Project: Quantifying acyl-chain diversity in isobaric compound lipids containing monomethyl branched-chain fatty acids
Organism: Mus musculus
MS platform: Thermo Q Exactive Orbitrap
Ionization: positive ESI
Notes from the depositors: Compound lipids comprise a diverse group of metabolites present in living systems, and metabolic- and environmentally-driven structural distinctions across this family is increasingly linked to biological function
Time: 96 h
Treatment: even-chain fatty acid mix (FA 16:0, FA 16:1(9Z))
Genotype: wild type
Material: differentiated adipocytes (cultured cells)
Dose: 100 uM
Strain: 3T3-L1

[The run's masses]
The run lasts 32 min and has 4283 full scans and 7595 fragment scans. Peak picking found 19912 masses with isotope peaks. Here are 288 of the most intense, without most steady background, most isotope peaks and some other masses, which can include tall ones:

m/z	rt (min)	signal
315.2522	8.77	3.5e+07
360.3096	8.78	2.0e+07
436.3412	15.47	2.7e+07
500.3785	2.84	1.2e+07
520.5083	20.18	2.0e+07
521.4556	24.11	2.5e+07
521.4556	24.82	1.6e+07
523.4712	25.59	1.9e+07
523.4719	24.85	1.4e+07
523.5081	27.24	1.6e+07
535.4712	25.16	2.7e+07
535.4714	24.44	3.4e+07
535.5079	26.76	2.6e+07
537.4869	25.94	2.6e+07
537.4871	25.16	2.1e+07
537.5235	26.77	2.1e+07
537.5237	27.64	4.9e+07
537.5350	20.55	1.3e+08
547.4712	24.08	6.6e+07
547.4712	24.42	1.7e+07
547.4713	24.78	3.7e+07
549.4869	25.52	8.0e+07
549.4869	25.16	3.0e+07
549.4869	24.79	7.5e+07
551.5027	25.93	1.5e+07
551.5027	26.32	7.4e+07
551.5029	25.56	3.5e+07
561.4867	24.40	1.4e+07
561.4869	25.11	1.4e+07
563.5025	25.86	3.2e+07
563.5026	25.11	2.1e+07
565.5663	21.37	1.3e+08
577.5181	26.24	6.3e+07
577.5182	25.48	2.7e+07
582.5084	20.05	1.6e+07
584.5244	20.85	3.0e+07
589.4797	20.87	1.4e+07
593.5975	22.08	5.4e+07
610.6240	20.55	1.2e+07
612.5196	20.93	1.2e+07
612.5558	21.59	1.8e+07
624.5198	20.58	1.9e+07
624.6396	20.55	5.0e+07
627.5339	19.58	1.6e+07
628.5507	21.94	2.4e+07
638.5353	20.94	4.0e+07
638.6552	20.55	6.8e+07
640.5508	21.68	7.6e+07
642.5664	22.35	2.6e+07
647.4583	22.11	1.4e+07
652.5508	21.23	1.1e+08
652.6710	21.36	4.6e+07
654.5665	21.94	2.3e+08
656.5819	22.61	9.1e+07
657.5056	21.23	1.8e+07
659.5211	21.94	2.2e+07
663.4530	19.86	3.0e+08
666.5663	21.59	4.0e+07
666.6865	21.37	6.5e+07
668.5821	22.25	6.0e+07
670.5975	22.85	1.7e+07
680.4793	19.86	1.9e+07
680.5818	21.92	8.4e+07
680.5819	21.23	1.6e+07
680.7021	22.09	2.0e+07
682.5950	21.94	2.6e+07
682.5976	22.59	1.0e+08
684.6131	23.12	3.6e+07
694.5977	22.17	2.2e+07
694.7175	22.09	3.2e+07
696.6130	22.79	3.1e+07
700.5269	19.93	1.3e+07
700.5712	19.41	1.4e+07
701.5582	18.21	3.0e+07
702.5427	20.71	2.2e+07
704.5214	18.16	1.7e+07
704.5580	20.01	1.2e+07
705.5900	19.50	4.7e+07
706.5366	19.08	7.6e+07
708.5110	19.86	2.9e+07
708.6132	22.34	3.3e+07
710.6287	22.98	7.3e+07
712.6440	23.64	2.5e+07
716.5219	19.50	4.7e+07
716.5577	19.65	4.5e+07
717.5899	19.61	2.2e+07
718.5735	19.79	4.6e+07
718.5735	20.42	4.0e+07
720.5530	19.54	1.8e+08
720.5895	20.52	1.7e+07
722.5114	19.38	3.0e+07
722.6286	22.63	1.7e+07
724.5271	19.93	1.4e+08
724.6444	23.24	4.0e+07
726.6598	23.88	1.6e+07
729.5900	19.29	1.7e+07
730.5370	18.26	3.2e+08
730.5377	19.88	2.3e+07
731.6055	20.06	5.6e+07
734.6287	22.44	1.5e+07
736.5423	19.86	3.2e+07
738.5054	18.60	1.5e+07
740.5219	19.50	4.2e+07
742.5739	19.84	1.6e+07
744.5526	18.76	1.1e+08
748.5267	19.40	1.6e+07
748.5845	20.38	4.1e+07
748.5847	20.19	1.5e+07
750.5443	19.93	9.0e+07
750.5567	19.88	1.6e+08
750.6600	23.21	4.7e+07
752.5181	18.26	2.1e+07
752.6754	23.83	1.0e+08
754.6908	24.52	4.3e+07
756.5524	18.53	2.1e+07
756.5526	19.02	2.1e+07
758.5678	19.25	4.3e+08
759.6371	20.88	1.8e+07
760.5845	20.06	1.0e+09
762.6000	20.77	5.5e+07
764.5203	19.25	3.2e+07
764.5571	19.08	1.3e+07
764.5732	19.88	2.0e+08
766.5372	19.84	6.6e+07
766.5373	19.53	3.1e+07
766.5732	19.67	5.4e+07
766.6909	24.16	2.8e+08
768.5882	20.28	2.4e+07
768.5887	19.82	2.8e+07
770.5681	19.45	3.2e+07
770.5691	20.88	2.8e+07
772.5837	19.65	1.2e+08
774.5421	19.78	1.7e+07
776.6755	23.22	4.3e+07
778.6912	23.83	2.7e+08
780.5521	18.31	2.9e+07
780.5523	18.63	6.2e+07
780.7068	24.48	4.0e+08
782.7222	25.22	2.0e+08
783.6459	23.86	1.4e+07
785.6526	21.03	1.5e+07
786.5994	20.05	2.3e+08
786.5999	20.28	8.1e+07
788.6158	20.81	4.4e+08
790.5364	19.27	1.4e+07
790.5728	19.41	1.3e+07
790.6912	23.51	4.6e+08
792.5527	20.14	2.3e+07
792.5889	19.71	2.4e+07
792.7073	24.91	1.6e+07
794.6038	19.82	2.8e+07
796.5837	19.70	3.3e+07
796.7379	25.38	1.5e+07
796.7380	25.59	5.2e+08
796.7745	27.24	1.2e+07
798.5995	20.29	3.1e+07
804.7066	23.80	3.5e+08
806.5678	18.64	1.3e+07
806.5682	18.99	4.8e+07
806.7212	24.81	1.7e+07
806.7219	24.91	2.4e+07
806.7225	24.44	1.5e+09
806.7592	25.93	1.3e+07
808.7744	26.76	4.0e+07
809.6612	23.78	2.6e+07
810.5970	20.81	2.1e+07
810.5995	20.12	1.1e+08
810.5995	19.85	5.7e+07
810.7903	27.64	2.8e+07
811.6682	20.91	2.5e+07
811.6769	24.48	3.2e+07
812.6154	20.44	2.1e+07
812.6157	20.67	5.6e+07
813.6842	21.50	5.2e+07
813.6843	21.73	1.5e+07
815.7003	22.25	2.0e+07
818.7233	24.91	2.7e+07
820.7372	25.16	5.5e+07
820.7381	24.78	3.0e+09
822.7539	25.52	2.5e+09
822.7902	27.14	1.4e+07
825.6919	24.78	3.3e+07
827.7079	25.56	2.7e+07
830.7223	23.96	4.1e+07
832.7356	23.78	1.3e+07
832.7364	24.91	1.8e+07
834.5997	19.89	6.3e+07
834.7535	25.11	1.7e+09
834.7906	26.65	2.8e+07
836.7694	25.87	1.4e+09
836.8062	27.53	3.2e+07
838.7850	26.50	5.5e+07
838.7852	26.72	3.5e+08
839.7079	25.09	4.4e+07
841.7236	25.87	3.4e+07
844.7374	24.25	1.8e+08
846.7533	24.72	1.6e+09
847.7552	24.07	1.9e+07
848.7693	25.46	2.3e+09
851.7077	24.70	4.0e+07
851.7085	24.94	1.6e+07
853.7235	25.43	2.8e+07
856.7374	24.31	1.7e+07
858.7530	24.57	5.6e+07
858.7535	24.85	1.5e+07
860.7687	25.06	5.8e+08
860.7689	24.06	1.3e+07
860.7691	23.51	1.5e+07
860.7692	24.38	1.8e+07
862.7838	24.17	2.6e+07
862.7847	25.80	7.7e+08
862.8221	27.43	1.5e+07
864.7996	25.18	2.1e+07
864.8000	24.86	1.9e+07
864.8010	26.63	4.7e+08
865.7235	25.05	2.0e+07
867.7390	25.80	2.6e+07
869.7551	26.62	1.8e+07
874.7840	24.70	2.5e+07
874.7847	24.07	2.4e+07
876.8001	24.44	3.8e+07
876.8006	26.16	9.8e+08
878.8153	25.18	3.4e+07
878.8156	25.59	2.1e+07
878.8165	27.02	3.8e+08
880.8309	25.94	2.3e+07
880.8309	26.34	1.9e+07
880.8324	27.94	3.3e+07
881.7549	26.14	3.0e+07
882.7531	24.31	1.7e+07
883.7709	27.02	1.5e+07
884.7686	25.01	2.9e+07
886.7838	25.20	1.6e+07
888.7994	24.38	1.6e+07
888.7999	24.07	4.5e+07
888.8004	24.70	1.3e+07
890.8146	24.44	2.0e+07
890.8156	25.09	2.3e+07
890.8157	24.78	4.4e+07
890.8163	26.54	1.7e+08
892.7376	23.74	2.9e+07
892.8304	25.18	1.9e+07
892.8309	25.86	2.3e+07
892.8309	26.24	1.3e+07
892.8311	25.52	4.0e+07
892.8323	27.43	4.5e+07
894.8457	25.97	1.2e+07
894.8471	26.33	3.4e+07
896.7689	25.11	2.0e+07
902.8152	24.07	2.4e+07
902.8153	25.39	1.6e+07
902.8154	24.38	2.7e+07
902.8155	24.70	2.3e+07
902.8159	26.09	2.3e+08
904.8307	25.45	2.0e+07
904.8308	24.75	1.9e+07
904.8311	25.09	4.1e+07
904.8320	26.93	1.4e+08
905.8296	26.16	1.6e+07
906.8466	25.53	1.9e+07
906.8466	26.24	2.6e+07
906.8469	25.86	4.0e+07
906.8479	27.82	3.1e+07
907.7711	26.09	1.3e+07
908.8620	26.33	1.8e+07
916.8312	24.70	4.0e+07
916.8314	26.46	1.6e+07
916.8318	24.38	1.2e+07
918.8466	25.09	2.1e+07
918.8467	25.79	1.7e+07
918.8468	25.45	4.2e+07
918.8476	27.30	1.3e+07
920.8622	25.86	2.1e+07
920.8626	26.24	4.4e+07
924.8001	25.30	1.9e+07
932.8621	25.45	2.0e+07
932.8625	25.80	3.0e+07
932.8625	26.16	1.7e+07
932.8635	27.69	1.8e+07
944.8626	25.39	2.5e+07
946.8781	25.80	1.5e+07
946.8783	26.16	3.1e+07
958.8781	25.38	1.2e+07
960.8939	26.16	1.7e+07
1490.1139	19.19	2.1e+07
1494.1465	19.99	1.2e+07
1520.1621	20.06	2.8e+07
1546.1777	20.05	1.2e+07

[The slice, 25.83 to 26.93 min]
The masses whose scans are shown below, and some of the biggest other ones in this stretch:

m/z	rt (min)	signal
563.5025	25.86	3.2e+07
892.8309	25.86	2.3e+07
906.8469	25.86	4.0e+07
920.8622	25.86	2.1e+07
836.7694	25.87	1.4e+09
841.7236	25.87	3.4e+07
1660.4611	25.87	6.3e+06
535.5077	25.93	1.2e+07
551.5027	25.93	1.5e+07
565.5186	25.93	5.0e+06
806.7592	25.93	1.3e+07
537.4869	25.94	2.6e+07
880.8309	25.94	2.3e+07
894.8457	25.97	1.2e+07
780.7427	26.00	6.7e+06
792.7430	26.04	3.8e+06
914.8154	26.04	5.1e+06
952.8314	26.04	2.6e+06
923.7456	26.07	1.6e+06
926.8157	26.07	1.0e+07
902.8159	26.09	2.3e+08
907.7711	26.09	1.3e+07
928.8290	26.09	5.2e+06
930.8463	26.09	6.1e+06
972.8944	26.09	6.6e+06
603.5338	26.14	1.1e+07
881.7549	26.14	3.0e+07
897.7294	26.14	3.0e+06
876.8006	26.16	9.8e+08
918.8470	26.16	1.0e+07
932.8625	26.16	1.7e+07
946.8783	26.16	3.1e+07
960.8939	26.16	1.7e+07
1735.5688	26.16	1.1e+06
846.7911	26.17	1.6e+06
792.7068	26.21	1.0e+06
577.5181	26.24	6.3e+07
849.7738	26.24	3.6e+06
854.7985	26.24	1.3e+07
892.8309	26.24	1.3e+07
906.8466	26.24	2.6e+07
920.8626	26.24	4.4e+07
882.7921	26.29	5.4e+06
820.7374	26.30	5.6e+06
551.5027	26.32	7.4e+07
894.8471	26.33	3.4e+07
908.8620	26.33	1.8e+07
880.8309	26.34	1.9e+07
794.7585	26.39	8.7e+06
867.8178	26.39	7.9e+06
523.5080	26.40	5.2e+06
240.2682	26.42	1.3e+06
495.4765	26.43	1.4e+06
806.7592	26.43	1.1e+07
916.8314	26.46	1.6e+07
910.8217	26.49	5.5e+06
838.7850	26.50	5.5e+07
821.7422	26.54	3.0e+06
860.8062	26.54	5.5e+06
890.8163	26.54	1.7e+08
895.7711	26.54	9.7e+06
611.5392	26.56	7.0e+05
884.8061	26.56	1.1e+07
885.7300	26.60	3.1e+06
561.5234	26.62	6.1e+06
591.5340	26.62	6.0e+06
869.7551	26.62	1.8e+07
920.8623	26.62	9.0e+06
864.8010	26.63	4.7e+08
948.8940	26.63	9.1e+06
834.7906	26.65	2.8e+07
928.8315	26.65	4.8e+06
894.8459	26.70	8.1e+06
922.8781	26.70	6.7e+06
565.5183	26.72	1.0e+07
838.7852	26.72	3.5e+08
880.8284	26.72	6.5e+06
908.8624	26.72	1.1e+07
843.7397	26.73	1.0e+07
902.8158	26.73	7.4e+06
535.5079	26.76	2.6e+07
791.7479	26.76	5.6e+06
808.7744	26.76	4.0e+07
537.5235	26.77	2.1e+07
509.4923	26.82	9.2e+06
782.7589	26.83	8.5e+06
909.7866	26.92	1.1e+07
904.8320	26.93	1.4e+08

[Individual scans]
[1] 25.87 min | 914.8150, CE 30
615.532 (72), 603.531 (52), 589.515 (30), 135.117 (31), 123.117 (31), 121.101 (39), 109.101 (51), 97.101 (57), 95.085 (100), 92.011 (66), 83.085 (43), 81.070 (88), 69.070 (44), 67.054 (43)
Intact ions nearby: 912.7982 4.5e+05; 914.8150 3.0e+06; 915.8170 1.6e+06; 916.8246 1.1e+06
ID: Best ion formula, uncertain: C58H108NO6+.
Peak assignments: 67.054 C5H7+; 69.070 C5H9+; 81.070 C6H9+; 83.085 C6H11+; 95.085 C7H11+; 97.101 C7H13+; 109.101 C8H13+; 121.101 C9H13+; 123.117 C9H15+; 135.117 C10H15+; 589.515 C38H69O4+; 603.531 C39H71O4+; 615.532 C40H71O4+

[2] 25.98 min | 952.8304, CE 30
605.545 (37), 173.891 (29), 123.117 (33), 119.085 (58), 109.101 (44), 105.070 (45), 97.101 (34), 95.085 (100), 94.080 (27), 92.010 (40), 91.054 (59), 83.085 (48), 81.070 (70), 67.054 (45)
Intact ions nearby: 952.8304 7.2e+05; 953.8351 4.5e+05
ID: Best ion formula, uncertain: C61H110NO6+.
Peak assignments: 67.054 C5H7+; 81.070 C6H9+; 83.085 C6H11+; 91.054 C7H7+; 95.085 C7H11+; 97.101 C7H13+; 105.070 C8H9+; 109.101 C8H13+; 119.085 C9H11+; 123.117 C9H15+

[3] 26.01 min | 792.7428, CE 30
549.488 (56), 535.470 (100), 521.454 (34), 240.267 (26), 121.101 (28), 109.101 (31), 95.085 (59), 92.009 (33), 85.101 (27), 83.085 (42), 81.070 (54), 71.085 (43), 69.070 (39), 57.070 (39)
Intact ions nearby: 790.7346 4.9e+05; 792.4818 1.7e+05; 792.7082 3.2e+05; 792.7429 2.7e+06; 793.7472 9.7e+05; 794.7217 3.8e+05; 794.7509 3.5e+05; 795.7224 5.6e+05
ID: Composition C50H98NO5+; not identified further. (p = 0.96). Class: Glycerolipids.
Peak assignments: 57.070 C4H9+; 69.070 C5H9+; 71.085 C5H11+; 81.070 C6H9+; 83.085 C6H11+; 85.101 C6H13+; 95.085 C7H11+; 109.101 C8H13+; 121.101 C9H13+; 240.267 C16H34N+; 521.454 C33H61O4+; 535.470 C34H63O4+; 549.488 C35H65O4+

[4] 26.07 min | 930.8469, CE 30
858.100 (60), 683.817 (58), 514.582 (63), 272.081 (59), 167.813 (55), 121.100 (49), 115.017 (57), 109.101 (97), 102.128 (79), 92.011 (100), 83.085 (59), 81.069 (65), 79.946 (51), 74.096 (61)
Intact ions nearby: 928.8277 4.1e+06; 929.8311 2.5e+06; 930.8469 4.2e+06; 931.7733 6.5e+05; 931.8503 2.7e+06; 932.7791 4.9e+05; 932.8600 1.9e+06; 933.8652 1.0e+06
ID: Composition C59H112NO6+; not identified further. (p = 0.90).
Peak assignments: 81.069 C6H9+; 83.085 C6H11+; 109.101 C8H13+; 121.100 C9H13+

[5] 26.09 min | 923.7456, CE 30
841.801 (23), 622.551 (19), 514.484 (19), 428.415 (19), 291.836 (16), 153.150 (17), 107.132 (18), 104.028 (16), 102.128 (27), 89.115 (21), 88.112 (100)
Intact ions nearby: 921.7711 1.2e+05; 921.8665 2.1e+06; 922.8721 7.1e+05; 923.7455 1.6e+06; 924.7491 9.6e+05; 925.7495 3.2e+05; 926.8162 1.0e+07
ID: Composition C57H104KO6+; not identified further. Another ion of the same compound would help confirm this. Much of the strong signal is not assigned to this ion.

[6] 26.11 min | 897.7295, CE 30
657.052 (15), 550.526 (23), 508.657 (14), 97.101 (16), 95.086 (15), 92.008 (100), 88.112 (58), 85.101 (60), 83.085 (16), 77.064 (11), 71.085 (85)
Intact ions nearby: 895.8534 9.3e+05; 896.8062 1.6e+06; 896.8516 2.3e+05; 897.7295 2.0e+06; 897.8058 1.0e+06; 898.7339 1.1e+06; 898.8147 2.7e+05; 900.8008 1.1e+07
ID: Composition C55H102KO6+; not identified further. Another ion of the same compound would help confirm this.

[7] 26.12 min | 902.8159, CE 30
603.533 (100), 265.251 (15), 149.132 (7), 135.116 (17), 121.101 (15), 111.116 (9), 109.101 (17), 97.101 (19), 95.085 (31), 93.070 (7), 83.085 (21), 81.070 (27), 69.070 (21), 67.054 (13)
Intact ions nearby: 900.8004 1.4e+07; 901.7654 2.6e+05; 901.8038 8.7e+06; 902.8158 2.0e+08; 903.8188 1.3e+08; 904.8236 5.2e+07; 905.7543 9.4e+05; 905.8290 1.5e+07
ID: Comes out with scan 5, and the two masses fit one molecule, C57H104O6, as [M+K]+ there and [M+NH4]+ here. [M+NH4]+ of TG 54:3, C57H104O6 (rule-based lipid annotation).
Peak assignments: 67.054 C5H7+; 69.070 C5H9+; 81.070 C6H9+; 83.085 C6H11+; 93.070 C7H9+; 95.085 C7H11+; 97.101 C7H13+; 109.101 C8H13+; 111.116 C8H15+; 121.101 C9H13+; 135.116 C10H15+; 149.132 C11H17+; 265.251 C18H33O+; 603.533 C39H71O4+

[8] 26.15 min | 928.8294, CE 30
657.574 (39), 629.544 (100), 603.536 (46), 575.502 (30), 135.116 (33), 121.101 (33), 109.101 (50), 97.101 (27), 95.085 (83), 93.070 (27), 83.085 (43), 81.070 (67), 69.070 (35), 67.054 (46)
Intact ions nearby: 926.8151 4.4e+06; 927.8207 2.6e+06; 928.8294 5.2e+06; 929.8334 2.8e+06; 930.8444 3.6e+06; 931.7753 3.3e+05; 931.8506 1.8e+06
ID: Composition C59H110NO6+; not identified further. (p = 1.00). Class: Glycerolipids.
Peak assignments: 67.054 C5H7+; 69.070 C5H9+; 81.070 C6H9+; 83.085 C6H11+; 93.070 C7H9+; 95.085 C7H11+; 97.101 C7H13+; 109.101 C8H13+; 121.101 C9H13+; 135.116 C10H15+; 575.502 C37H67O4+

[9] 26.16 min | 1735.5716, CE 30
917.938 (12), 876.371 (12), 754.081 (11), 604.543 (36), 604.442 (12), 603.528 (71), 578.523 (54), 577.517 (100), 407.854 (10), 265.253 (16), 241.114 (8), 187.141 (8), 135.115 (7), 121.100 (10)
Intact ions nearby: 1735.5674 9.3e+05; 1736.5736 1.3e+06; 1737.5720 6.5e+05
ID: Best ion formula, uncertain: C110H208NO12+. Another ion of the same compound would help confirm this. Much of the strong signal is not assigned to this ion.

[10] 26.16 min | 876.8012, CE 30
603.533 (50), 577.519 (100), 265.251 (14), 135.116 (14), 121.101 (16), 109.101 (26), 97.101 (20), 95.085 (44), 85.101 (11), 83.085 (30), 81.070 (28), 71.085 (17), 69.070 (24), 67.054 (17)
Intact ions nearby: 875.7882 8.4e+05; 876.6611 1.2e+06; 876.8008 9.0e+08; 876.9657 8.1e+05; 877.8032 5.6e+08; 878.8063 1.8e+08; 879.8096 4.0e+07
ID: Elutes with scan 6, and together they fit one molecule, C55H102O6, as [M+K]+ there and [M+NH4]+ here. [M+NH4]+ of TG 52:2, C55H102O6 (rule-based lipid annotation).
Peak assignments: 67.054 C5H7+; 69.070 C5H9+; 71.085 C5H11+; 81.070 C6H9+; 83.085 C6H11+; 85.101 C6H13+; 95.085 C7H11+; 97.101 C7H13+; 109.101 C8H13+; 121.101 C9H13+; 135.116 C10H15+; 265.251 C18H33O+; 577.519 C37H69O4+; 603.533 C39H71O4+

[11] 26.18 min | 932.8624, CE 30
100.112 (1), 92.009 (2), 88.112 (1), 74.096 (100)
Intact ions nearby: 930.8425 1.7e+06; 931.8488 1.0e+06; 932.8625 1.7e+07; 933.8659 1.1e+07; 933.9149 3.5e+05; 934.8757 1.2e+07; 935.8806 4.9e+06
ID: Composition C59H114NO6+; not identified further. (p = 0.96) Class: Glycerolipids.

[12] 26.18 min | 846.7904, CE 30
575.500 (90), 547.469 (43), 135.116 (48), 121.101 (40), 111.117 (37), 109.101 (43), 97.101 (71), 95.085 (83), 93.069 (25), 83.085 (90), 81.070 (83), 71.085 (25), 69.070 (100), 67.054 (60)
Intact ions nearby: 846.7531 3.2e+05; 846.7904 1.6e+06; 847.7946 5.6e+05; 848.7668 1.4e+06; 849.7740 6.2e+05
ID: Composition C54H104NO5+; not identified further. Another ion of the same compound would help confirm this. (p = 0.93).
Peak assignments: 67.054 C5H7+; 69.070 C5H9+; 71.085 C5H11+; 81.070 C6H9+; 83.085 C6H11+; 93.069 C7H9+; 95.085 C7H11+; 97.101 C7H13+; 109.101 C8H13+; 111.117 C8H15+; 121.101 C9H13+; 135.116 C10H15+; 547.469 C35H63O4+; 575.500 C37H67O4+

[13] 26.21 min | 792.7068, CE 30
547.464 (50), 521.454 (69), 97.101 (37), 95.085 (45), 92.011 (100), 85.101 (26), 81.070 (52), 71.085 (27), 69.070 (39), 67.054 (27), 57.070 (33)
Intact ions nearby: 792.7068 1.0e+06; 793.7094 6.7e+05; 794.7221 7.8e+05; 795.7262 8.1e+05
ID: Composition C49H94NO6+; not identified further. (p = 0.98). Class: Glycerolipids.
Peak assignments: 57.070 C4H9+; 67.054 C5H7+; 69.070 C5H9+; 71.085 C5H11+; 81.070 C6H9+; 85.101 C6H13+; 95.085 C7H11+; 97.101 C7H13+; 521.454 C33H61O4+

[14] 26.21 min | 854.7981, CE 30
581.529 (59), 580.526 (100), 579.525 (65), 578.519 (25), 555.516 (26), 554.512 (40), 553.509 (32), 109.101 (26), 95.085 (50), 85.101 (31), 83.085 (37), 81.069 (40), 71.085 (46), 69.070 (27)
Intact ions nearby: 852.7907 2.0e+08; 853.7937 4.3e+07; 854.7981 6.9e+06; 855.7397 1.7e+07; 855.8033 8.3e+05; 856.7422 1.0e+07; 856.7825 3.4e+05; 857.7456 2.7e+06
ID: By mass alone: 109.101 C8H13+, 95.085 C7H11+, 85.101 C6H13+, 83.085 C6H11+, 81.069 C6H9+, 71.085 C5H11+, 69.070 C5H9+.

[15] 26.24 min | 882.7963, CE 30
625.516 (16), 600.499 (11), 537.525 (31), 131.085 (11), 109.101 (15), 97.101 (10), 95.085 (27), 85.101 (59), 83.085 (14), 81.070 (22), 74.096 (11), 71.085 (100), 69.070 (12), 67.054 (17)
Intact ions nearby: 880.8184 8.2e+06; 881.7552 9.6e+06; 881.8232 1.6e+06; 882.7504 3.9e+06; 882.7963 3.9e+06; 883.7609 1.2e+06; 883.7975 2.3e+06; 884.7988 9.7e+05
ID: By mass alone: 131.085 C10H11+, 109.101 C8H13+, 97.101 C7H13+, 95.085 C7H11+, 85.101 C6H13+, 83.085 C6H11+, 81.070 C6H9+, 74.096 C4H12N+, 71.085 C5H11+, 69.070 C5H9+, 67.054 C5H7+.

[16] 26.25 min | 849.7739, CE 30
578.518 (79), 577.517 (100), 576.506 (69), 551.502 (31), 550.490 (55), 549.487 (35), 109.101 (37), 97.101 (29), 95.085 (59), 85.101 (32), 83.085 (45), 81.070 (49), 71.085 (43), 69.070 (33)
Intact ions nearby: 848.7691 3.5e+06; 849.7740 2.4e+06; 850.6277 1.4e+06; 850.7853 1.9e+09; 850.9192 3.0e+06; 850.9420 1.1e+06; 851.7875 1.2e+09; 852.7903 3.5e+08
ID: Best ion formula, uncertain: C53H102NO6+.

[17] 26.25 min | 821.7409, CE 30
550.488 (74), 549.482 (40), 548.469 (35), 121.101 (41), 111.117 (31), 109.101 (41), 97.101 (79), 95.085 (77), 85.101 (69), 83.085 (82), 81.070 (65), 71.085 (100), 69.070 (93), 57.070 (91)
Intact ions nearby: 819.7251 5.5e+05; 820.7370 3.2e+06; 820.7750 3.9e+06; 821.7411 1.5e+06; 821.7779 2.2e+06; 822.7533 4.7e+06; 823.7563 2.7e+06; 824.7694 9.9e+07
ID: Best ion formula, uncertain: C51H98NO6+. The spectrum may be mixed.

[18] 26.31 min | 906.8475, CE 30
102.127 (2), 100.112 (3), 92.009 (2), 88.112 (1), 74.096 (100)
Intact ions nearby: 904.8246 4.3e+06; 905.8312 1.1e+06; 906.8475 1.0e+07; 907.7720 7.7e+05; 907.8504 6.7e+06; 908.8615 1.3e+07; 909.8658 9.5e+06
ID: Best ion formula, uncertain: C57H112NO6+. (p = 0.84) Class: Glycerolipids.

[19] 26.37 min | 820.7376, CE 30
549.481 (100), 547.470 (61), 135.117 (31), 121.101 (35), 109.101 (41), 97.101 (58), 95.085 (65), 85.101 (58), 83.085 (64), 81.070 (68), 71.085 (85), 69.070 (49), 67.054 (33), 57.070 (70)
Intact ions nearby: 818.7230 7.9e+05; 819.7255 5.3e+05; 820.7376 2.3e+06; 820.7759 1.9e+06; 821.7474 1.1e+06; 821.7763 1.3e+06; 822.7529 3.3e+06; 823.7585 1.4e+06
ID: Composition C51H98NO6+; not identified further. (p = 0.99). Class: Glycerolipids.
Peak assignments: 57.070 C4H9+; 67.054 C5H7+; 69.070 C5H9+; 71.085 C5H11+; 81.070 C6H9+; 83.085 C6H11+; 85.101 C6H13+; 95.085 C7H11+; 97.101 C7H13+; 109.101 C8H13+; 121.101 C9H13+; 135.117 C10H15+; 547.470 C35H63O4+

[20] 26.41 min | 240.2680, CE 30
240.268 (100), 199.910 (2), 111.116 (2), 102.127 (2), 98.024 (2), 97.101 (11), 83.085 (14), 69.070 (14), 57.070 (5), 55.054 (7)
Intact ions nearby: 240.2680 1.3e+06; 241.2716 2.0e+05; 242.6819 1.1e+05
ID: Composition C16H34N+; not identified further. (p = 1.00).
Peak assignments: 55.054 C4H7+; 57.070 C4H9+; 69.070 C5H9+; 83.085 C6H11+; 97.101 C7H13+; 102.127 C6H16N+; 111.116 C8H15+; 240.268 C16H34N+ (precursor)

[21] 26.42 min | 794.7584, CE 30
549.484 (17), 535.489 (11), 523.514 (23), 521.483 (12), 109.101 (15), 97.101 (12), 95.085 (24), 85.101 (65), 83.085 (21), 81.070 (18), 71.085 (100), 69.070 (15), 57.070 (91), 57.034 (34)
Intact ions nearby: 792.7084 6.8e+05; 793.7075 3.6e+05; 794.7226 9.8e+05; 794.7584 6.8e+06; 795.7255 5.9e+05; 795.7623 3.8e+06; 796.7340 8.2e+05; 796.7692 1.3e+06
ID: Likely formula C50H96O5 ([M+NH4]+, ion C50H100NO5+). (p = 0.99). Class: Glycerolipids.
Peak assignments: 57.034 C3H5O+; 57.070 C4H9+; 69.070 C5H9+; 71.085 C5H11+; 81.070 C6H9+; 83.085 C6H11+; 85.101 C6H13+; 95.085 C7H11+; 97.101 C7H13+; 109.101 C8H13+

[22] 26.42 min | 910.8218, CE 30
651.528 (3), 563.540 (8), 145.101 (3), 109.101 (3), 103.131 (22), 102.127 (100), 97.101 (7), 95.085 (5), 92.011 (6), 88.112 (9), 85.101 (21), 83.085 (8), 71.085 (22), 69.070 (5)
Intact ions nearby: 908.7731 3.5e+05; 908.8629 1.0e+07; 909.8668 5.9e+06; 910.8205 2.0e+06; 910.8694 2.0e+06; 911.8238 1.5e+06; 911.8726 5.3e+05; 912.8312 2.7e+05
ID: Composition C59H108NO5+; not identified further. (p = 0.93). Class: Glycerolipids.
Peak assignments: 69.070 C5H9+; 71.085 C5H11+; 83.085 C6H11+; 85.101 C6H13+; 95.085 C7H11+; 97.101 C7H13+; 563.540 C37H71O3+

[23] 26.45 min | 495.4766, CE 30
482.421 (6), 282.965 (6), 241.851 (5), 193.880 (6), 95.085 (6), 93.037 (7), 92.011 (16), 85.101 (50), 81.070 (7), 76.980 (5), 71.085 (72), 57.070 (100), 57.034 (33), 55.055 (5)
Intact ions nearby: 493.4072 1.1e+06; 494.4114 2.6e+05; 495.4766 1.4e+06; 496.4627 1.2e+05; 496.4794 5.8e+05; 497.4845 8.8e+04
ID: Precursor ion composition C32H63O3+; no structure assigned.
Peak assignments: 55.055 C4H7+; 57.034 C3H5O+; 57.070 C4H9+; 71.085 C5H11+; 81.070 C6H9+; 85.101 C6H13+; 95.085 C7H11+

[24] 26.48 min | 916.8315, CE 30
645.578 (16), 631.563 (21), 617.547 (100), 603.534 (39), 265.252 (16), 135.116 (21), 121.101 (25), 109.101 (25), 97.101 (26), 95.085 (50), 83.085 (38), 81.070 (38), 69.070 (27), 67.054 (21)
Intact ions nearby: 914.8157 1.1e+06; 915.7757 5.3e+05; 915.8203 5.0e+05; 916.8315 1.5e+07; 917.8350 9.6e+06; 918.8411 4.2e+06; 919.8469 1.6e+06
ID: Level 3: TG 55:3 | C58H106O6 | [M+NH4]+.
Peak assignments: 67.054 C5H7+; 69.070 C5H9+; 81.070 C6H9+; 83.085 C6H11+; 95.085 C7H11+; 97.101 C7H13+; 109.101 C8H13+; 121.101 C9H13+; 135.116 C10H15+; 265.252 C18H33O+; 603.534 C39H71O4+; 617.547 C40H73O4+; 631.563 C41H75O4+; 645.578 C42H77O4+

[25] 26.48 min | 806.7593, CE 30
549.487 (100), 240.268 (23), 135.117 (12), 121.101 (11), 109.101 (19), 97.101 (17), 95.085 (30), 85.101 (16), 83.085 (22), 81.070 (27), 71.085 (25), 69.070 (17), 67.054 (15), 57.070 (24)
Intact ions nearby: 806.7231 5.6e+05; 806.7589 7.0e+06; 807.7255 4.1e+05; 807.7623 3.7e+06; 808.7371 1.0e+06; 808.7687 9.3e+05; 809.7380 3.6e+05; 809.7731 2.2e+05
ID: Composition C51H100NO5+; not identified further. (p = 0.99). Class: Glycerolipids.
Peak assignments: 57.070 C4H9+; 67.054 C5H7+; 69.070 C5H9+; 71.085 C5H11+; 81.070 C6H9+; 83.085 C6H11+; 85.101 C6H13+; 95.085 C7H11+; 97.101 C7H13+; 109.101 C8H13+; 121.101 C9H13+; 135.117 C10H15+; 240.268 C16H34N+; 549.487 C35H65O4+

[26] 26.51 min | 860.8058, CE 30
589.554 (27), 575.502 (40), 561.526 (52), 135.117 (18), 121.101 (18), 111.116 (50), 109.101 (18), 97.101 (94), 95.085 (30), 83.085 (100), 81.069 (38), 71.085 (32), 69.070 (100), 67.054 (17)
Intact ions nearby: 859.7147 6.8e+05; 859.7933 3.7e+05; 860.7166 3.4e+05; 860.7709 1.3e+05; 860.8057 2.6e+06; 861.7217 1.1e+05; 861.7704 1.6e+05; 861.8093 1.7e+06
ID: Likely formula C55H102O5 ([M+NH4]+, ion C55H106NO5+). (p = 0.77).
Peak assignments: 67.054 C5H7+; 69.070 C5H9+; 71.085 C5H11+; 81.069 C6H9+; 83.085 C6H11+; 95.085 C7H11+; 97.101 C7H13+; 109.101 C8H13+; 111.116 C8H15+; 121.101 C9H13+; 135.117 C10H15+; 575.502 C37H67O4+; 589.554 C39H73O3+

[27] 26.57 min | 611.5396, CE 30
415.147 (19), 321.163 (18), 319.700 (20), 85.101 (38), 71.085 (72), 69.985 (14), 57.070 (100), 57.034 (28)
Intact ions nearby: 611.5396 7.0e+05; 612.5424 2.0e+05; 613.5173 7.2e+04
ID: By mass alone: 85.101 C6H13+, 71.085 C5H11+, 57.070 C4H9+, 57.034 C3H5O+.

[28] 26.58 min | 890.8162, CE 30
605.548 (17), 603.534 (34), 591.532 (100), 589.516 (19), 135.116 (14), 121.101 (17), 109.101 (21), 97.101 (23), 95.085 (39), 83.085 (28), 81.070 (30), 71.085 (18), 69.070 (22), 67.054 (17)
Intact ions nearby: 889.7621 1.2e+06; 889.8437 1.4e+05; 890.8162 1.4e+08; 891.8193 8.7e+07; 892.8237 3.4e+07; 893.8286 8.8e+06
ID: [M+NH4]+ of TG 53:2, C56H104O6 (rule-based lipid annotation).
Peak assignments: 67.054 C5H7+; 69.070 C5H9+; 71.085 C5H11+; 81.070 C6H9+; 83.085 C6H11+; 95.085 C7H11+; 97.101 C7H13+; 109.101 C8H13+; 121.101 C9H13+; 135.116 C10H15+; 589.516 C38H69O4+; 591.532 C38H71O4+; 603.534 C39H71O4+; 605.548 C39H73O4+

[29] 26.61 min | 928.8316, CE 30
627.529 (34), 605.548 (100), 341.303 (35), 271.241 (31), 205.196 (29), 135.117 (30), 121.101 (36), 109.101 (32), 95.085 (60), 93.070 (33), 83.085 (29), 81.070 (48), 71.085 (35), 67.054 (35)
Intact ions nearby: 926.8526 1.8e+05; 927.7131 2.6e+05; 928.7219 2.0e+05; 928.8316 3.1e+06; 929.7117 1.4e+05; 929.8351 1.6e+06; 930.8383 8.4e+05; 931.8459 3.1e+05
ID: Likely formula C59H106O6 ([M+NH4]+, ion C59H110NO6+). (p = 0.98). Class: Glycerolipids.
Peak assignments: 67.054 C5H7+; 71.085 C5H11+; 81.070 C6H9+; 83.085 C6H11+; 93.070 C7H9+; 95.085 C7H11+; 109.101 C8H13+; 121.101 C9H13+; 135.117 C10H15+; 271.241 C20H31+; 341.303 C21H41O3+; 605.548 C39H73O4+

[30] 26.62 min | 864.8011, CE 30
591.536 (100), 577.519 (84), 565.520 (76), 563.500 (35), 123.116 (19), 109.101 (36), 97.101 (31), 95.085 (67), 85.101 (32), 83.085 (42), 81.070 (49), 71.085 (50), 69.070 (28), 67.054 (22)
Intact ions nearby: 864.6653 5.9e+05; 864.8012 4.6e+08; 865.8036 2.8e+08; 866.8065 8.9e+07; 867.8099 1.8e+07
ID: [M+NH4]+ of TG 51:1, C54H102O6 (rule-based lipid annotation).
Peak assignments: 67.054 C5H7+; 69.070 C5H9+; 71.085 C5H11+; 81.070 C6H9+; 83.085 C6H11+; 85.101 C6H13+; 95.085 C7H11+; 97.101 C7H13+; 109.101 C8H13+; 123.116 C9H15+; 563.500 C36H67O4+; 577.519 C37H69O4+

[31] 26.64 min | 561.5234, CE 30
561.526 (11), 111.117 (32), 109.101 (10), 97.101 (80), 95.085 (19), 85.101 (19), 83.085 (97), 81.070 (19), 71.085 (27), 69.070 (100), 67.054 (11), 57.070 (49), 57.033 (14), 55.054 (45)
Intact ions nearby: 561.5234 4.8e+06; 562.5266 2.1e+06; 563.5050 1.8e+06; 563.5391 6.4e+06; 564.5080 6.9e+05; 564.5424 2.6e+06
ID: Best ion formula, uncertain: C37H69O3+. Another ion of the same compound would help confirm this. (p = 0.87).
Peak assignments: 55.054 C4H7+; 57.033 C3H5O+; 57.070 C4H9+; 67.054 C5H7+; 69.070 C5H9+; 71.085 C5H11+; 81.070 C6H9+; 83.085 C6H11+; 85.101 C6H13+; 95.085 C7H11+; 97.101 C7H13+; 109.101 C8H13+; 111.117 C8H15+; 561.526 C37H69O3+ (precursor)

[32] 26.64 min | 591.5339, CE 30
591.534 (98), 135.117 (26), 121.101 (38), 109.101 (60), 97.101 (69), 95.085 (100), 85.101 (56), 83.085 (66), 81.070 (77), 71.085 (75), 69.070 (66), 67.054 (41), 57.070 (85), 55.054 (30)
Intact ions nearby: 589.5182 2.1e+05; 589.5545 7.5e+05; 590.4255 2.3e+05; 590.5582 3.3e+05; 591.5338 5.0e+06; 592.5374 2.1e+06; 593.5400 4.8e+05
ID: Composition C38H71O4+; not identified further. (p = 1.00). Class: Glycerolipids.
Peak assignments: 55.054 C4H7+; 57.070 C4H9+; 67.054 C5H7+; 69.070 C5H9+; 71.085 C5H11+; 81.070 C6H9+; 83.085 C6H11+; 85.101 C6H13+; 95.085 C7H11+; 97.101 C7H13+; 109.101 C8H13+; 121.101 C9H13+; 135.117 C10H15+; 591.534 C38H71O4+ (precursor)

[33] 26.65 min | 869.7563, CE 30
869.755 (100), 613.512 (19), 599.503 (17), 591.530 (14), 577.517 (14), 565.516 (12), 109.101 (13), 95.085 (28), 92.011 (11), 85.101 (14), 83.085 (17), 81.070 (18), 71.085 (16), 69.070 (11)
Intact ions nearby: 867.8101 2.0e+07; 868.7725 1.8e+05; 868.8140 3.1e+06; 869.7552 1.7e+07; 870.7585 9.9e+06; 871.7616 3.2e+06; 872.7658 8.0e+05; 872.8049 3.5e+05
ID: Appears at about the same time as scan 30, and together they fit one molecule, C54H102O6, as [M+NH4]+ there and [M+Na]+ here. So this ion is probably C54H102NaO6+.
Peak assignments: 69.070 C5H9+; 71.085 C5H11+; 81.070 C6H9+; 83.085 C6H11+; 85.101 C6H13+; 95.085 C7H11+; 109.101 C8H13+; 591.530 C36H72NaO4+; 869.755 C54H102NaO6+ (precursor)

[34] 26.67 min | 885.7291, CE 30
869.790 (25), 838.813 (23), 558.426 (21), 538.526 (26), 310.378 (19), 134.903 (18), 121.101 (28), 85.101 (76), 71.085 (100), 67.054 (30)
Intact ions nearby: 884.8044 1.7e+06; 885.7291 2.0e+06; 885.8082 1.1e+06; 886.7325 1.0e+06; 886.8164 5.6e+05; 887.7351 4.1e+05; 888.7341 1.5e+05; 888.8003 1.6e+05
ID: Elutes with scan 30, and the two masses fit one molecule, C54H102O6, as [M+NH4]+ there and [M+K]+ here. The ion is then C54H102KO6+.
Peak assignments: 67.054 C5H7+; 71.085 C5H11+; 85.101 C6H13+; 121.101 C9H13+

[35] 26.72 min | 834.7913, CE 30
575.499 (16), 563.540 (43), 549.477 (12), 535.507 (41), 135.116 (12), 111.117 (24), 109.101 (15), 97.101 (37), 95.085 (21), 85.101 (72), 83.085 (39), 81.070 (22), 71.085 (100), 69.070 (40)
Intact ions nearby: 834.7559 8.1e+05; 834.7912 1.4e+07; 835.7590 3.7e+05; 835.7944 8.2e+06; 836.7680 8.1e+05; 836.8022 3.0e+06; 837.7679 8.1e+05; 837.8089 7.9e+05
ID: Likely formula C53H100O5 ([M+NH4]+, ion C53H104NO5+). (p = 0.97). Class: Glycerolipids.
Peak assignments: 69.070 C5H9+; 71.085 C5H11+; 81.070 C6H9+; 83.085 C6H11+; 85.101 C6H13+; 95.085 C7H11+; 97.101 C7H13+; 109.101 C8H13+; 111.117 C8H15+; 135.116 C10H15+; 535.507 C35H67O3+; 563.540 C37H71O3+

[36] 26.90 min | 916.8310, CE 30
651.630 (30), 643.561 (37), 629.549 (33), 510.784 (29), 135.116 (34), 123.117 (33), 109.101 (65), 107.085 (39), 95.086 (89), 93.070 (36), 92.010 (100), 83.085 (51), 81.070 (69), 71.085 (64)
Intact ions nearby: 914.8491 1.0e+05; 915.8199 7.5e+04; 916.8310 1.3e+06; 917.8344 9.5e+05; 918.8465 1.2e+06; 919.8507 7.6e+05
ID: Composition C58H110NO6+; not identified further. (p = 1.00). Class: Glycerolipids.
Peak assignments: 71.085 C5H11+; 81.070 C6H9+; 83.085 C6H11+; 93.070 C7H9+; 95.086 C7H11+; 107.085 C8H11+; 109.101 C8H13+; 123.117 C9H15+; 135.116 C10H15+; 629.549 C41H73O4+; 651.630 C45H81NO+•

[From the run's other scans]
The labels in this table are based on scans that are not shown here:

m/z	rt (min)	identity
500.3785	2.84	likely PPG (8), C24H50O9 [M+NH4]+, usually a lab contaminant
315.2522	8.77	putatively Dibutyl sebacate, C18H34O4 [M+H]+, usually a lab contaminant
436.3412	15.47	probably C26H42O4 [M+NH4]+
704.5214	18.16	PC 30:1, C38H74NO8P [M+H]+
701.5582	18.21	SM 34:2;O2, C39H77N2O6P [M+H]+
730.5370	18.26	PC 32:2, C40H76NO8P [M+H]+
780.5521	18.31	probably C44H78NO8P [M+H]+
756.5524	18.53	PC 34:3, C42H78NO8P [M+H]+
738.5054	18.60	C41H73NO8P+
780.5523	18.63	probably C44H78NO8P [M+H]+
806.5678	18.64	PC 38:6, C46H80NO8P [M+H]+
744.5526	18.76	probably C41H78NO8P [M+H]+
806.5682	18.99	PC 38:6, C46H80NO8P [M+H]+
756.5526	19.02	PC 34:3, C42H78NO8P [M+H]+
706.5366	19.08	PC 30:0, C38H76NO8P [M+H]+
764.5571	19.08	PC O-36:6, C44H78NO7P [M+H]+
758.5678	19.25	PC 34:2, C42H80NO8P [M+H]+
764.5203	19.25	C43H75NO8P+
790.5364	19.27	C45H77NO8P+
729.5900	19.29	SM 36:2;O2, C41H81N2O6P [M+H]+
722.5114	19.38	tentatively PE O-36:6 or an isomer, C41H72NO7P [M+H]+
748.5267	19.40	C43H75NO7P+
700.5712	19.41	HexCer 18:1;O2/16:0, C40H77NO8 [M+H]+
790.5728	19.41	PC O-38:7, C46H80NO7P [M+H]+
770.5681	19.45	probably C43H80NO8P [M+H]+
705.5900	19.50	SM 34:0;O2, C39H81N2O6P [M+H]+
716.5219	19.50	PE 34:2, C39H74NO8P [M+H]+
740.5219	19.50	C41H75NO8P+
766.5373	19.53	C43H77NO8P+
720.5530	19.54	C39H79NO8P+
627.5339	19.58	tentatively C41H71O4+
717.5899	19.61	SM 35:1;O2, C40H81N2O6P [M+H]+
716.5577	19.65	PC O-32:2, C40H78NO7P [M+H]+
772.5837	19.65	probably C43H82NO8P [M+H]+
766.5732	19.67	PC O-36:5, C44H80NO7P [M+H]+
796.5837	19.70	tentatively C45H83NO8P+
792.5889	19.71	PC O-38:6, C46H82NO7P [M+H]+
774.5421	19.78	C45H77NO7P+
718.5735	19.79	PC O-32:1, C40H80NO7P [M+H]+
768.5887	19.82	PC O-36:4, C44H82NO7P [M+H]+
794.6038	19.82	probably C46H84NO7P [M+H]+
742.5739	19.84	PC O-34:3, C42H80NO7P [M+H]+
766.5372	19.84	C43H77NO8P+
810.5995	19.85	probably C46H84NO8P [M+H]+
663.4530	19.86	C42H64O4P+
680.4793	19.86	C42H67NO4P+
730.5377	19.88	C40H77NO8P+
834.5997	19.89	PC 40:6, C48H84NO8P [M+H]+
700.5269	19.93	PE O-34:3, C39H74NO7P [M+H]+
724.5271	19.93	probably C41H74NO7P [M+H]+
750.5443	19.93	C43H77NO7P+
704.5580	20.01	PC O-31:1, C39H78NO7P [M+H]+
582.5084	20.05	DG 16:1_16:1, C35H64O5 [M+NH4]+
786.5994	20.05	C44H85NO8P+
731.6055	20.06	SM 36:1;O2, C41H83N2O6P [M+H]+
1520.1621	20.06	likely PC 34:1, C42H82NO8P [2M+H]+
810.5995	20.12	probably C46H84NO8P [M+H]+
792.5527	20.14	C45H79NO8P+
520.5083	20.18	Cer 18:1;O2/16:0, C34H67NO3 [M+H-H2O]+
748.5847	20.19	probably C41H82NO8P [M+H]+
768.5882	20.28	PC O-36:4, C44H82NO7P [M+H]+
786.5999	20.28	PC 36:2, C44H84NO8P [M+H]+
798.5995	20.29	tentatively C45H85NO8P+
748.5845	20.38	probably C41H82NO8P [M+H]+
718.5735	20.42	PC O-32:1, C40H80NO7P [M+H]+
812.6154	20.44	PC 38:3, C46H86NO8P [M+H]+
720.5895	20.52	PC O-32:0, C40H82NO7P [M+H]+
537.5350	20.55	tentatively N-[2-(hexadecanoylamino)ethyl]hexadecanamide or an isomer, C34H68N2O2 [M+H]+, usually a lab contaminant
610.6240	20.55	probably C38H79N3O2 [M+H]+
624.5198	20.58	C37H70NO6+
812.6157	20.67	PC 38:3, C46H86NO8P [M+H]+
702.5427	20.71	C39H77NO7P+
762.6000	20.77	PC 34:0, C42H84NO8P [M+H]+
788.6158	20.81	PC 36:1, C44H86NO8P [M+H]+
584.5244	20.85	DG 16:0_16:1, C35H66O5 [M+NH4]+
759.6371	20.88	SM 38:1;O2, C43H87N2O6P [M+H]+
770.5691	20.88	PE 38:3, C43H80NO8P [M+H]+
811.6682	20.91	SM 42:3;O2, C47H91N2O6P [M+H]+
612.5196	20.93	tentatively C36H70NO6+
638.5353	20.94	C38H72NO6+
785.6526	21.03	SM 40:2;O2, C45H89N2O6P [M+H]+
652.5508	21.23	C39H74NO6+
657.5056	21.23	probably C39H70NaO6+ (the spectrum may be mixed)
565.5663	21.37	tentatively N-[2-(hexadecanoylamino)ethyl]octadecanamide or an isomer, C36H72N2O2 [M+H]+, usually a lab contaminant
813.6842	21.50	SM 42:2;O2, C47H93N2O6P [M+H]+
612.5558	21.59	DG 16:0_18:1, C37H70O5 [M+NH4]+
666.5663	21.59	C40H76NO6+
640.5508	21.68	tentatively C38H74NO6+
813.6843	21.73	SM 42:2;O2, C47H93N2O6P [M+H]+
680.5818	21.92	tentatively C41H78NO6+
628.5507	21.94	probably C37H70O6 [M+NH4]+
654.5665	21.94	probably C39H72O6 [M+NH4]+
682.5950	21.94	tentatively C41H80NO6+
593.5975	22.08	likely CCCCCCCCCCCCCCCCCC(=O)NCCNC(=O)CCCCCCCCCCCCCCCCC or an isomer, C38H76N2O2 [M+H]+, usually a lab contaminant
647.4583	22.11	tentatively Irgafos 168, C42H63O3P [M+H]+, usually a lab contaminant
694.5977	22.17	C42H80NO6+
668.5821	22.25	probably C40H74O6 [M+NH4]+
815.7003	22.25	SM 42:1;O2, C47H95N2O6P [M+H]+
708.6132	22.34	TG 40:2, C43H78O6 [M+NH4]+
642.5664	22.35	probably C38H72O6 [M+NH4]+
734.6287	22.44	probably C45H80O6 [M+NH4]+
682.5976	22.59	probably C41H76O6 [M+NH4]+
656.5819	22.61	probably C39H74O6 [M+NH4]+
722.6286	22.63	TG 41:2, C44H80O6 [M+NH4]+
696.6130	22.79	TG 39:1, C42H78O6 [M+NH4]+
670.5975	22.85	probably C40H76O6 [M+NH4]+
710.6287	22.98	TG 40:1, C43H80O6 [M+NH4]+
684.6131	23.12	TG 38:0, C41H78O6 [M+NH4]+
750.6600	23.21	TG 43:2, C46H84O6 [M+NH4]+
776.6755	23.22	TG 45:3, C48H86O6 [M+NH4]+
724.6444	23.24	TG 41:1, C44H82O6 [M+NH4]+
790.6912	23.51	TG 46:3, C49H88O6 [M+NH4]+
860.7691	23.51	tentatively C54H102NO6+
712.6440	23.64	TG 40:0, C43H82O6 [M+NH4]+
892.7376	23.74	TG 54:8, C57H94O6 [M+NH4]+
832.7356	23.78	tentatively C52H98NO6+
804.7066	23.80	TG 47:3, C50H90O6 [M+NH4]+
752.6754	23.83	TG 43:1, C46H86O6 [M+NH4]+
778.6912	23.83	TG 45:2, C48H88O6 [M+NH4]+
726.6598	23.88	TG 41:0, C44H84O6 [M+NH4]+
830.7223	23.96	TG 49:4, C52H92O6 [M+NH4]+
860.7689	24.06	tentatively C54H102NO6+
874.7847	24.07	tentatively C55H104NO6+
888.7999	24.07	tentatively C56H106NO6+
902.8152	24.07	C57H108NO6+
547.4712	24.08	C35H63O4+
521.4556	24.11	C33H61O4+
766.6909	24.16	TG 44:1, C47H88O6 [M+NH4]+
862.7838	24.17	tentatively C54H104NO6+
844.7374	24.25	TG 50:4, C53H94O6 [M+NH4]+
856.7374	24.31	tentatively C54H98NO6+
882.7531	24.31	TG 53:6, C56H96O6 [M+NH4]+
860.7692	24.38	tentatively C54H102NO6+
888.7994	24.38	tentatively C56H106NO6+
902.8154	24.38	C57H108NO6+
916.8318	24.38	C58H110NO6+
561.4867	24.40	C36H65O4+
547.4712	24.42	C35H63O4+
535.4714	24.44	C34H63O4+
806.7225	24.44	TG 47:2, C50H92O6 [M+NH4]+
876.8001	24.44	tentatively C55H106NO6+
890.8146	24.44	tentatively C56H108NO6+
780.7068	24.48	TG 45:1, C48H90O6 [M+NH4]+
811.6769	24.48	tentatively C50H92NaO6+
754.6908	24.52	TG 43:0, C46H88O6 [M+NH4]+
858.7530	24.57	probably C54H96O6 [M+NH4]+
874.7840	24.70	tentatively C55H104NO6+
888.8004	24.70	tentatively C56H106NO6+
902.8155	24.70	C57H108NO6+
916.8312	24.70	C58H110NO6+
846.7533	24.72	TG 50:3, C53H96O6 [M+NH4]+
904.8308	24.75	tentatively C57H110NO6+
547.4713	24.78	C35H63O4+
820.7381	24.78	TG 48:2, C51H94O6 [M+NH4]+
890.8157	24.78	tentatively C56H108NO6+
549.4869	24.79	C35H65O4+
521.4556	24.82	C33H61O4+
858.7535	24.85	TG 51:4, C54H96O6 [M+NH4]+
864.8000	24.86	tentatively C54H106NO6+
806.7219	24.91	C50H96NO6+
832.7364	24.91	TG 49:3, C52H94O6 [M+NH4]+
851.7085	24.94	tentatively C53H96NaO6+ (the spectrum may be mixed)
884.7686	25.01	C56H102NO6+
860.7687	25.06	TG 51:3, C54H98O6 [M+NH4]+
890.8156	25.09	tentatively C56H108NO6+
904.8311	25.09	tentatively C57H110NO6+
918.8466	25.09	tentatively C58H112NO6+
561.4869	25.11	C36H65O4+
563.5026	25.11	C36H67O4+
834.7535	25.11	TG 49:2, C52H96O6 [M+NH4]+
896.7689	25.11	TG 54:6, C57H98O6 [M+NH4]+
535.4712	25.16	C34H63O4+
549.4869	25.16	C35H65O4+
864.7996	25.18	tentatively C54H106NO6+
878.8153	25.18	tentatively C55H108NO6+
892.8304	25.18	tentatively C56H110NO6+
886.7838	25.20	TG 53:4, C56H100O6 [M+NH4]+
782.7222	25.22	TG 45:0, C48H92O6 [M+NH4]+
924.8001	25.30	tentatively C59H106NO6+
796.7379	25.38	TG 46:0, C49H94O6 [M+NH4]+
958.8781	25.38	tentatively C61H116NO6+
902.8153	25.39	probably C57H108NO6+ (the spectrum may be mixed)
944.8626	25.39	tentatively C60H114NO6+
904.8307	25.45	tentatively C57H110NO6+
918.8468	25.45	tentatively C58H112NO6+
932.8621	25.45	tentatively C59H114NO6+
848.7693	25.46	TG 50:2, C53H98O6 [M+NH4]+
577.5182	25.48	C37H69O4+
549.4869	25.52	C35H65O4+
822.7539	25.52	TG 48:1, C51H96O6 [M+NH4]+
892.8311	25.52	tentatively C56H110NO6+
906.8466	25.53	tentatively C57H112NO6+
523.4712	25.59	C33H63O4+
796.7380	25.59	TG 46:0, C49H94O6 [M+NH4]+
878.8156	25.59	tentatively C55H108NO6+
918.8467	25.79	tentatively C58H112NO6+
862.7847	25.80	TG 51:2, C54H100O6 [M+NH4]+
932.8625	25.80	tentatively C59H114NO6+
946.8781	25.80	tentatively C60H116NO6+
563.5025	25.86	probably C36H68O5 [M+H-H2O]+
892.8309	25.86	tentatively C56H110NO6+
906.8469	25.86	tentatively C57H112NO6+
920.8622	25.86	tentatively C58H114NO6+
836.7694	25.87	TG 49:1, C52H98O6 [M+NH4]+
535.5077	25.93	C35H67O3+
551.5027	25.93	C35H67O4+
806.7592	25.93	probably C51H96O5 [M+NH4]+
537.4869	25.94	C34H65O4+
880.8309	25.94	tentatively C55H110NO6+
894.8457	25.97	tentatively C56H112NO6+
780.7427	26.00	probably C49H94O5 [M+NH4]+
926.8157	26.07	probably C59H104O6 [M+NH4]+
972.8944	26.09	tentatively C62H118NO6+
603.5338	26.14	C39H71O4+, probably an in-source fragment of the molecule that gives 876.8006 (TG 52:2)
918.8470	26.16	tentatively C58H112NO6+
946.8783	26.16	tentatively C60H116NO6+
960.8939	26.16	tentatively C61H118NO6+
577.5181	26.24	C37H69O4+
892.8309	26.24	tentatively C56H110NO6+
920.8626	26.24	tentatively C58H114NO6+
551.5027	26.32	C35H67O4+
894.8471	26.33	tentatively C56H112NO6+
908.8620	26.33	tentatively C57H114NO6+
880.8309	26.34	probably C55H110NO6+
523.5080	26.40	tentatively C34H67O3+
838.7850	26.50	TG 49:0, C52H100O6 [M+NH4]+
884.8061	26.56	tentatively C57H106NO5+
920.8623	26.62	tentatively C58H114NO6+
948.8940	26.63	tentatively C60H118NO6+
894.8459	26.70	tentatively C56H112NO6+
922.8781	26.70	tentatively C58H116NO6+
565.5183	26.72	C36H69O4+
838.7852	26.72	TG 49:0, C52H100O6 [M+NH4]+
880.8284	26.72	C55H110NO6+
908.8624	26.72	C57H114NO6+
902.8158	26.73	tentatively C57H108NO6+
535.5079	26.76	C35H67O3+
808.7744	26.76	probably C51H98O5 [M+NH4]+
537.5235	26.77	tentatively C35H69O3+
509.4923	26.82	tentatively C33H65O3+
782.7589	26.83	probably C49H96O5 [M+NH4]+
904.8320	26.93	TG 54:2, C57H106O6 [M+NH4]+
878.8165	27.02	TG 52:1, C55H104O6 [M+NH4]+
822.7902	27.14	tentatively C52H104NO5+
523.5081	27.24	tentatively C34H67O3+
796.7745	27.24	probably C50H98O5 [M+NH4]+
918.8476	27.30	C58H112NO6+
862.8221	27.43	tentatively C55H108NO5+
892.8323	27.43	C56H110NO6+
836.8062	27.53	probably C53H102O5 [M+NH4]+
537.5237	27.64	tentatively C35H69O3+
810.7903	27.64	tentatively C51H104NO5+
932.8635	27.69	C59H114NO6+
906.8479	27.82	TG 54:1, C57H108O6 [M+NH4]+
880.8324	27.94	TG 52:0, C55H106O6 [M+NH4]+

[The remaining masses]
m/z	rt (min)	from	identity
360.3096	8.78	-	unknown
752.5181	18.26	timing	probably [M+Na]+ of the molecule that gives 730.5370 (PC 32:2)
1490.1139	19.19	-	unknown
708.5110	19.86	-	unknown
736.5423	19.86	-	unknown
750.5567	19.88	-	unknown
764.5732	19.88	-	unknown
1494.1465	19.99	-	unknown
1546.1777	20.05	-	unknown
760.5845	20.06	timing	probably [M+H]+ of the molecule that gives 1520.1621 (likely PC 34:1)
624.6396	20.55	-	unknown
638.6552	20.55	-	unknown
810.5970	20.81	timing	probably [M+Na]+ of the molecule that gives 788.6158 (PC 36:1)
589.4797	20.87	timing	probably [M+Na]+ of the molecule that gives 584.5244 (DG 16:0_16:1)
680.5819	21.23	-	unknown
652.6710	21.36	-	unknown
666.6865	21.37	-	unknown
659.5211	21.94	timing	probably [M+Na]+ of the molecule that gives 654.5665 (C39H72O6)
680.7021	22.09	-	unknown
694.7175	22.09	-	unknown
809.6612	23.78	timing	probably [M+Na]+ of the molecule that gives 804.7066 (TG 47:3)
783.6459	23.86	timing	probably [M+Na]+ of the molecule that gives 778.6912 (TG 45:2)
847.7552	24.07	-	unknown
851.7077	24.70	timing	probably [M+Na]+ of the molecule that gives 846.7533 (TG 50:3)
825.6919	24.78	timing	probably [M+Na]+ of the molecule that gives 820.7381 (TG 48:2)
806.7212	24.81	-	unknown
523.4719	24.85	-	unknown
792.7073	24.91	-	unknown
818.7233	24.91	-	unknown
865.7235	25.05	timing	probably [M+Na]+ of the molecule that gives 860.7687 (TG 51:3)
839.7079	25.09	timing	probably [M+Na]+ of the molecule that gives 834.7535 (TG 49:2)
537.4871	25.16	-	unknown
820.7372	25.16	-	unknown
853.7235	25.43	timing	probably [M+Na]+ of the molecule that gives 848.7693 (TG 50:2)
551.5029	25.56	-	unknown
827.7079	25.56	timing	probably [M+Na]+ of the molecule that gives 822.7539 (TG 48:1)
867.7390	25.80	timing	probably [M+Na]+ of the molecule that gives 862.7847 (TG 51:2)
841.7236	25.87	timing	probably [M+Na]+ of the molecule that gives 836.7694 (TG 49:1)
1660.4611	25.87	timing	probably [2M+Na]+ of the molecule that gives 836.7694 (TG 49:1)
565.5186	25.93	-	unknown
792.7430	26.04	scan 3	C50H98NO5+
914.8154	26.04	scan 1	tentatively C58H108NO6+
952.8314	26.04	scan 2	tentatively C61H110NO6+
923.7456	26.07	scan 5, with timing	probably [M+K]+ of the molecule that gives 902.8159 (TG 54:3)
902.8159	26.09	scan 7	TG 54:3, C57H104O6 [M+NH4]+
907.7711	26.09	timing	probably [M+Na]+ of the molecule that gives 902.8159 (TG 54:3)
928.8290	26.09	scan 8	C59H110NO6+
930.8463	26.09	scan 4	C59H112NO6+
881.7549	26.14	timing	probably [M+Na]+ of the molecule that gives 876.8006 (TG 52:2)
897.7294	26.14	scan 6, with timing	probably [M+K]+ of the molecule that gives 876.8006 (TG 52:2)
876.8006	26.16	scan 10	TG 52:2, C55H102O6 [M+NH4]+
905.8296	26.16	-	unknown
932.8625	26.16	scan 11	C59H114NO6+
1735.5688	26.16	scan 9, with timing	probably [2M+NH4]+ of the molecule that gives 876.8006 (TG 52:2)
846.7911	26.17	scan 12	probably C54H104NO5+
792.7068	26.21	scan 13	C49H94NO6+
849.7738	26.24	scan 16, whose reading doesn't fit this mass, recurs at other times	unknown (perhaps background, or a peak's tail)
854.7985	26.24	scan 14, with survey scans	probably an isotope peak of 850.7851
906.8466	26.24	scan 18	tentatively C57H112NO6+
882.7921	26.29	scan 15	unknown
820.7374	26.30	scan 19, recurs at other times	C51H98NO6+ (perhaps background, or a peak's tail)
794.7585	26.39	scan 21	probably C50H96O5 [M+NH4]+
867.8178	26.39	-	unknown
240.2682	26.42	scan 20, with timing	C16H34N+, probably an in-source fragment of the molecule that gives 806.7592 (C51H100NO5+)
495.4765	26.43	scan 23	C32H63O3+
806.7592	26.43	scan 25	C51H100NO5+
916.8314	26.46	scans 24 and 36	TG 55:3, C58H106O6 [M+NH4]+
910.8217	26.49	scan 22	C59H108NO5+
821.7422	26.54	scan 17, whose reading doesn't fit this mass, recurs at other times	unknown (perhaps background, or a peak's tail)
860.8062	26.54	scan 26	probably C55H102O5 [M+NH4]+
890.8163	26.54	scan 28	TG 53:2, C56H104O6 [M+NH4]+
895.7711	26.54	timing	probably [M+Na]+ of the molecule that gives 890.8163 (TG 53:2)
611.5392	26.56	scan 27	unknown
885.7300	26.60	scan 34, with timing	probably [M+K]+ of the molecule that gives 864.8010 (TG 51:1)
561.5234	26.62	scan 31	tentatively C37H69O3+
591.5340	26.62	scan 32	C38H71O4+
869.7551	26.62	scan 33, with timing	probably [M+Na]+ of the molecule that gives 864.8010 (TG 51:1)
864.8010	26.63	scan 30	TG 51:1, C54H102O6 [M+NH4]+
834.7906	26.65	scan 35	probably C53H100O5 [M+NH4]+
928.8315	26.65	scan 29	probably C59H106O6 [M+NH4]+
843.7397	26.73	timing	probably [M+Na]+ of the molecule that gives 838.7852 (TG 49:0)
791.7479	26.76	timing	probably [M+H]+ of the molecule that gives 808.7744 (C51H98O5)
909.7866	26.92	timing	probably [M+Na]+ of the molecule that gives 904.8320 (TG 54:2)
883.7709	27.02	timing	probably [M+Na]+ of the molecule that gives 878.8165 (TG 52:1)

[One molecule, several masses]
- At 18.26 min, 2 masses probably come from one molecule, PC 32:2 (C40H76NO8P): 730.5370 [M+H]+ and 752.5181 [M+Na]+.
- At 20.06 min, 2 masses probably come from one molecule, likely PC 34:1 (C42H82NO8P): 1520.1621 [2M+H]+ and 760.5845 [M+H]+.
- At 20.81 min, 2 masses probably come from one molecule, PC 36:1 (C44H86NO8P): 788.6158 [M+H]+ and 810.5970 [M+Na]+.
- At 20.85 min, 2 masses probably come from one molecule, DG 16:0_16:1 (C35H66O5): 584.5244 [M+NH4]+ and 589.4797 [M+Na]+.
- At 21.94 min, 2 masses probably come from one molecule, C39H72O6: 654.5665 [M+NH4]+ and 659.5211 [M+Na]+.
- At 23.80 min, 2 masses probably come from one molecule, TG 47:3 (C50H90O6): 804.7066 [M+NH4]+ and 809.6612 [M+Na]+.
- At 23.83 min, 2 masses probably come from one molecule, TG 45:2 (C48H88O6): 778.6912 [M+NH4]+ and 783.6459 [M+Na]+.
- At 24.72 min, 2 masses probably come from one molecule, TG 50:3 (C53H96O6): 846.7533 [M+NH4]+ and 851.7077 [M+Na]+.
- At 24.78 min, 2 masses probably come from one molecule, TG 48:2 (C51H94O6): 820.7381 [M+NH4]+ and 825.6919 [M+Na]+.
- At 25.06 min, 2 masses probably come from one molecule, TG 51:3 (C54H98O6): 860.7687 [M+NH4]+ and 865.7235 [M+Na]+.
- At 25.11 min, 2 masses probably come from one molecule, TG 49:2 (C52H96O6): 834.7535 [M+NH4]+ and 839.7079 [M+Na]+.
- At 25.46 min, 2 masses probably come from one molecule, TG 50:2 (C53H98O6): 848.7693 [M+NH4]+ and 853.7235 [M+Na]+.
- At 25.52 min, 2 masses probably come from one molecule, TG 48:1 (C51H96O6): 822.7539 [M+NH4]+ and 827.7079 [M+Na]+.
- At 25.80 min, 2 masses probably come from one molecule, TG 51:2 (C54H100O6): 862.7847 [M+NH4]+ and 867.7390 [M+Na]+.
- At 25.87 min, 3 masses probably come from one molecule, TG 49:1 (C52H98O6): 836.7694 [M+NH4]+, 841.7236 [M+Na]+ and 1660.4611 [2M+Na]+.
- At 26.09 min, 3 masses probably come from one molecule, TG 54:3 (C57H104O6): 902.8159 [M+NH4]+, 907.7711 [M+Na]+ and 923.7456 [M+K]+.
- At 26.16 min, 5 masses probably come from one molecule, TG 52:2 (C55H102O6): 876.8006 [M+NH4]+, 881.7549 [M+Na]+, 897.7294 [M+K]+, 1735.5688 [2M+NH4]+ and 603.5338 fragment.
- At 26.54 min, 2 masses probably come from one molecule, TG 53:2 (C56H104O6): 890.8163 [M+NH4]+ and 895.7711 [M+Na]+.
- At 26.63 min, 3 masses probably come from one molecule, TG 51:1 (C54H102O6): 864.8010 [M+NH4]+, 869.7551 [M+Na]+ and 885.7300 [M+K]+.
- At 26.72 min, 2 masses probably come from one molecule, TG 49:0 (C52H100O6): 838.7852 [M+NH4]+ and 843.7397 [M+Na]+.
- At 26.76 min, 2 masses probably come from one molecule, C51H98O5: 808.7744 [M+NH4]+ and 791.7479 [M+H]+.
- At 26.93 min, 2 masses probably come from one molecule, TG 54:2 (C57H106O6): 904.8320 [M+NH4]+ and 909.7866 [M+Na]+.
- At 27.02 min, 2 masses probably come from one molecule, TG 52:1 (C55H104O6): 878.8165 [M+NH4]+ and 883.7709 [M+Na]+.